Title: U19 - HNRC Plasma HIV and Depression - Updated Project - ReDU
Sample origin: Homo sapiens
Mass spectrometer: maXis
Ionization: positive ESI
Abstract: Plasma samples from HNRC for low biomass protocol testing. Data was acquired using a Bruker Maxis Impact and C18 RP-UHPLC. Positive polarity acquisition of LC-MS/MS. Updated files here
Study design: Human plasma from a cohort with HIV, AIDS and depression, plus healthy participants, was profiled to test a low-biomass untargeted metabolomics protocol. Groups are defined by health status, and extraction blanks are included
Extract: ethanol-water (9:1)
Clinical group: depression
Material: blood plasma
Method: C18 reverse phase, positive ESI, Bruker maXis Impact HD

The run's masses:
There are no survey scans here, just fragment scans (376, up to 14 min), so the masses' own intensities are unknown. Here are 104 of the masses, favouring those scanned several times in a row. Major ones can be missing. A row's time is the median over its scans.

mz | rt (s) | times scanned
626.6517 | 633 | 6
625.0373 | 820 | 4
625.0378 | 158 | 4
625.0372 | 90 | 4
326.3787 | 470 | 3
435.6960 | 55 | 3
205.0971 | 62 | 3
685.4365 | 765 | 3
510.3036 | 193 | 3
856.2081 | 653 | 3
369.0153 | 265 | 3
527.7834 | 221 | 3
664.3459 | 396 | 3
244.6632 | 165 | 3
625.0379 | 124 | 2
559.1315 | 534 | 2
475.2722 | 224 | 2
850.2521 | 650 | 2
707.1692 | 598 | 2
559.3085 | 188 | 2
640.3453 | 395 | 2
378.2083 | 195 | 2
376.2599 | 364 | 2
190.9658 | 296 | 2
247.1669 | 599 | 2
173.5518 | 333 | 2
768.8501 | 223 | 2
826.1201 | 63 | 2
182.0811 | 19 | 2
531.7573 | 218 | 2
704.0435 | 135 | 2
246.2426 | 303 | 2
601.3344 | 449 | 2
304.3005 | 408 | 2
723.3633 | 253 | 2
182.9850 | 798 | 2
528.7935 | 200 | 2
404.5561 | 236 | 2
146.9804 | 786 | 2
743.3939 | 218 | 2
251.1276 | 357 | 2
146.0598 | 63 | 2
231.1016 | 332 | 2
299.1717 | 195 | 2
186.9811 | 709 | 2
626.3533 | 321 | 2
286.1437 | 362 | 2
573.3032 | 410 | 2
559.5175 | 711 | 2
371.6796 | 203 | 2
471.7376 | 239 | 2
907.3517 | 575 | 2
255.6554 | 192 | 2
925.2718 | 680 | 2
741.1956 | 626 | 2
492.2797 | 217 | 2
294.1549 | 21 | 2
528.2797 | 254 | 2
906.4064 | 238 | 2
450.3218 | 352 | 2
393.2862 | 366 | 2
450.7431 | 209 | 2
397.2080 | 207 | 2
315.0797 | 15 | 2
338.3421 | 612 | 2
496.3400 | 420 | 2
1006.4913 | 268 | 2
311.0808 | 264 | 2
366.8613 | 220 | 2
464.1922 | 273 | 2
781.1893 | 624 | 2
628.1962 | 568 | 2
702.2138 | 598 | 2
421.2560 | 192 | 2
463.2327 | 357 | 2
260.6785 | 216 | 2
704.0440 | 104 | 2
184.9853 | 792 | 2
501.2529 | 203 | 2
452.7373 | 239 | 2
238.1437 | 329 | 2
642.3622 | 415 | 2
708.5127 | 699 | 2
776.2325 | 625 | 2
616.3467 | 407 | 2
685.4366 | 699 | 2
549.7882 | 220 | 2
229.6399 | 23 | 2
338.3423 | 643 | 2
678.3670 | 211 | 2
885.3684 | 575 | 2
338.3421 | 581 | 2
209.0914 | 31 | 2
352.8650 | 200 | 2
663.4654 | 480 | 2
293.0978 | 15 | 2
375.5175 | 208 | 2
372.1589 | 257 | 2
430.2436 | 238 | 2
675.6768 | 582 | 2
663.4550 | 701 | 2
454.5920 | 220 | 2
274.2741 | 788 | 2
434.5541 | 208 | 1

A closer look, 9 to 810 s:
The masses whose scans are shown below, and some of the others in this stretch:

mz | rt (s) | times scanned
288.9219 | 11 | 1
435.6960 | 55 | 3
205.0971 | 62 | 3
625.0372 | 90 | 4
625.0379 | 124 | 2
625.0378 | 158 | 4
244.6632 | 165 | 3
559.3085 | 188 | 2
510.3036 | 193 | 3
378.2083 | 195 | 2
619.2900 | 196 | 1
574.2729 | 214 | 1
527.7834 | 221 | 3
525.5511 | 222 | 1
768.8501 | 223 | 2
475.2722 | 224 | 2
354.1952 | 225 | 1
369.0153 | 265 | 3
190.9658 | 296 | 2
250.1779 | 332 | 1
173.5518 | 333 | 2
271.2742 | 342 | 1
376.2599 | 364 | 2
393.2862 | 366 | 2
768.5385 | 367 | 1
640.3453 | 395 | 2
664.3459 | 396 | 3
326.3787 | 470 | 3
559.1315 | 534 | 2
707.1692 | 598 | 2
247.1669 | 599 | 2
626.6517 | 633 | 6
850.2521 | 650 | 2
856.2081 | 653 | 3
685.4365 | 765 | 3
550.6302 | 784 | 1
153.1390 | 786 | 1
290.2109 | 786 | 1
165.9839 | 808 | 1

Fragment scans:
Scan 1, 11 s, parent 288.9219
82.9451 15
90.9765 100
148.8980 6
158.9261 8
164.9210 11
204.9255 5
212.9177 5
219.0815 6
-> Reads as inorganic or metal-containing ion.

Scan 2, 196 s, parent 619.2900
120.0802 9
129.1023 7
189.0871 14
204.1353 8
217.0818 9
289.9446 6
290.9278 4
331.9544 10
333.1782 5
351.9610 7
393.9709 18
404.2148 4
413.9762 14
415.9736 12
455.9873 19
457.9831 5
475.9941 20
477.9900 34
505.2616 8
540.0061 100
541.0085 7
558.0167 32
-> Fragments with one fitting formula: 129.1023 C6H13N2O+, 120.0802 C8H10N+. No formula scored well. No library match.

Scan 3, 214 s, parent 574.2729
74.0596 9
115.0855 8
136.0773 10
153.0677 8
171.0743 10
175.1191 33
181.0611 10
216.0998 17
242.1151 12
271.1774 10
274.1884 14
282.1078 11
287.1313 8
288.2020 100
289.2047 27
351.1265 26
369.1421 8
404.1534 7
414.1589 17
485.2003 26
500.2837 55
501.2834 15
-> Fragments with one fitting formula: 74.0596 C3H8NO+. No formula scored well. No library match.

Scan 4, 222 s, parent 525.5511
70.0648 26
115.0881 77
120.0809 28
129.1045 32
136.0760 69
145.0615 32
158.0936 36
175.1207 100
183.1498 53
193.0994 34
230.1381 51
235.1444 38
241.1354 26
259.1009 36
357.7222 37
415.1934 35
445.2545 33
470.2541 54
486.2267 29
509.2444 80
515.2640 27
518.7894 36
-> Fragments with one fitting formula: 136.0760 C8H10NO+, 120.0809 C8H10N+, 70.0648 C4H8N+. Often a marker: 136.0760 (tyrosine immonium), 120.0809 (phenylalanine immonium), 70.0648 (proline immonium); isomers are possible. No formula scored well. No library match.

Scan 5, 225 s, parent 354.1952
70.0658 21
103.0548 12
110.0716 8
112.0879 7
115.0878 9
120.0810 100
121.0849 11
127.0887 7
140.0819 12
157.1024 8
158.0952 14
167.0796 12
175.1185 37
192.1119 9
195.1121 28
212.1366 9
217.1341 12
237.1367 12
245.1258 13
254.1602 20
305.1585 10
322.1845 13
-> Fragments with one fitting formula: 140.0819 C6H10N3O+, 120.0810 C8H10N+, 103.0548 C8H7+, 70.0658 C4H8N+. Often a marker: 120.0810 (phenylalanine immonium), 70.0658 (proline immonium); isomers are possible. No formula scored well. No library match.

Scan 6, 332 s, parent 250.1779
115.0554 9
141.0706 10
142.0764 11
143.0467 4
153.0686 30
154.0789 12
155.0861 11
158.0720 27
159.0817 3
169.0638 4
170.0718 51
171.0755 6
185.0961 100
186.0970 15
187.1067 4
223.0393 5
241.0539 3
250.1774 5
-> Ion formula C13H25NNaO2+; adduct and structure open. Another ion of the same compound would help confirm this. Some main peaks are unassigned, so the spectrum may be mixed.

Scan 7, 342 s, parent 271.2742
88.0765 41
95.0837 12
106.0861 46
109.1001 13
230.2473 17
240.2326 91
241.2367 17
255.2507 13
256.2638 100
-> Ion formula C16H35N2O+; adduct and structure open. This scan alone may not settle the call.

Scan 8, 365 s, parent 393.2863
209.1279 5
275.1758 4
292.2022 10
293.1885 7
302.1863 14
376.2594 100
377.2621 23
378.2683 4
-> Tentatively CC(C)(C)C(=O)Nc1cc(NC(=O)C(C)(C)C)cc(NC(=O)C(C)(C)C)c1 (C21H33N3O3, [M+NH4]+). Class: Benzene and substituted derivatives.
Candidates for C21H33N3O3 [M+NH4]+, with the chance of each:
CC(C)(C)C(=O)Nc1cc(NC(=O)C(C)(C)C)cc(NC(=O)C(C)(C)C)c1, p=0.67
N-[3,5-bis(2-methylbutanoylamino)phenyl]-2-methylbutanamide, CCC(C)C(=O)Nc1cc(NC(=O)C(C)CC)cc(NC(=O)C(C)CC)c1, p=0.05
something else, p=0.28
Peak formulas, by exact mass:
m/z 376.2594 C21H34N3O3+
m/z 302.1863 C19H26O3+•
m/z 292.2022 C16H26N3O2+
m/z 209.1279 C11H17N2O2+

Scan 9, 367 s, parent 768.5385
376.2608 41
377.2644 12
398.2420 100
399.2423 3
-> Elutes with scan 8, and the two masses fit one molecule, C21H33N3O3, as [M+NH4]+ there and [2M+NH4]+ here. Tentatively CC(C)(C)C(=O)Nc1cc(NC(=O)C(C)(C)C)cc(NC(=O)C(C)(C)C)c1 (C21H33N3O3, [2M+NH4]+). Class: Benzene and substituted derivatives. Another ion of the same compound would help confirm this.

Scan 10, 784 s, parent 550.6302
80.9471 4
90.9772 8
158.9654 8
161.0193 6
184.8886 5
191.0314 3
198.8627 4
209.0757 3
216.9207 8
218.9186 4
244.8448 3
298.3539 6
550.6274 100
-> Reads as inorganic or metal-containing ion.

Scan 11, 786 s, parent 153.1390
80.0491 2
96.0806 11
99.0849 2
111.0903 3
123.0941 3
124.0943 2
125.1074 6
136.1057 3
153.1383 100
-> Ion formula C9H17N2+; adduct and structure open. Class: Azepanes. This scan alone may not settle the call.
Peak formulas, by exact mass:
m/z 153.1383 C9H17N2+ precursor
m/z 125.1074 C7H13N2+
m/z 96.0806 C6H10N+
m/z 80.0491 C5H6N+

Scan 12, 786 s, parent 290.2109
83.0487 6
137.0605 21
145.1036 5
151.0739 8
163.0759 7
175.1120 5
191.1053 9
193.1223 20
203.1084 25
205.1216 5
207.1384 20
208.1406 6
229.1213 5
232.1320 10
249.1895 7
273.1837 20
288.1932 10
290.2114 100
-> Best ion formula, uncertain: C18H28NO2+.
Peak formulas, by exact mass:
m/z 290.2114 C18H28NO2+ precursor
m/z 273.1837 C18H25O2+
m/z 232.1320 C14H18NO2+
m/z 207.1384 C13H19O2+
m/z 205.1216 C13H17O2+
m/z 193.1223 C12H17O2+
m/z 175.1120 C12H15O+
m/z 163.0759 C10H11O2+
m/z 137.0605 C8H9O2+
m/z 83.0487 C5H7O+

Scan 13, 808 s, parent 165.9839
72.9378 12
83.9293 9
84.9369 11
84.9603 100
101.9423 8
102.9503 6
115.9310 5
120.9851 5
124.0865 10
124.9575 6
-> Reads as inorganic or metal-containing ion.

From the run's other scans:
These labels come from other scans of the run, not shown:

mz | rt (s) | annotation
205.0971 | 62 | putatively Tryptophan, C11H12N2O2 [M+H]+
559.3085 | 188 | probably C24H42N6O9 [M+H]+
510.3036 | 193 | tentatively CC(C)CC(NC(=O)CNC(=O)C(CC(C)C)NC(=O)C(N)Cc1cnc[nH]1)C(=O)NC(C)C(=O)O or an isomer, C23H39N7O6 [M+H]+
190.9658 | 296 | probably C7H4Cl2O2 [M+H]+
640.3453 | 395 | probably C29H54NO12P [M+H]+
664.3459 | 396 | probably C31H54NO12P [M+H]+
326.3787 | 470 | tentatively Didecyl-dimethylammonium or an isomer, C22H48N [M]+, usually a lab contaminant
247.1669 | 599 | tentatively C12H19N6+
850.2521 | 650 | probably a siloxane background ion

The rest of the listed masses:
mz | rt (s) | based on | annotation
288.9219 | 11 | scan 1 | probably an inorganic or metal-containing ion
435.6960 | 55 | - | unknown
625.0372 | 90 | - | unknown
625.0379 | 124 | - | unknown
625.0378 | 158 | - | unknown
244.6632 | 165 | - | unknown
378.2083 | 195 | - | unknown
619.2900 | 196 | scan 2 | unknown
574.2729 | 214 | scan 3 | unknown
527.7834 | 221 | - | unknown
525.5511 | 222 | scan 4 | unknown
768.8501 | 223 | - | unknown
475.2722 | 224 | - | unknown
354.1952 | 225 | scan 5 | unknown
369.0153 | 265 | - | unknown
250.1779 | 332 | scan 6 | probably C13H25NNaO2+ (the spectrum may be mixed)
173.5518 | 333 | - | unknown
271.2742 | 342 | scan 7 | probably C16H35N2O+
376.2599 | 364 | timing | probably [M+H]+ of the molecule that gives 393.2862 (C21H33N3O3), usually a lab contaminant
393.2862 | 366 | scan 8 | tentatively CC(C)(C)C(=O)Nc1cc(NC(=O)C(C)(C)C)cc(NC(=O)C(C)(C)C)c1, C21H33N3O3 [M+NH4]+, usually a lab contaminant
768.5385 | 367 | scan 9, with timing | probably [2M+NH4]+ of the molecule that gives 393.2862 (C21H33N3O3), usually a lab contaminant
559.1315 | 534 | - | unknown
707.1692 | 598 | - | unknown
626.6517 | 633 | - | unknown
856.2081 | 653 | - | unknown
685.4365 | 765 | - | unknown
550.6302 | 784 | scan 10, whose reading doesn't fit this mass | unknown
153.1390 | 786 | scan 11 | probably C9H17N2+
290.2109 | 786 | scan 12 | tentatively C18H28NO2+
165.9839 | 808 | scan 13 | probably an inorganic or metal-containing ion

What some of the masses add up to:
- At 366 s, 3 masses probably come from one molecule, tentatively CC(C)(C)C(=O)Nc1cc(NC(=O)C(C)(C)C)cc(NC(=O)C(C)(C)C)c1 (C21H33N3O3), usually a lab contaminant: 393.2862 [M+NH4]+, 376.2599 [M+H]+ and 768.5385 [2M+NH4]+.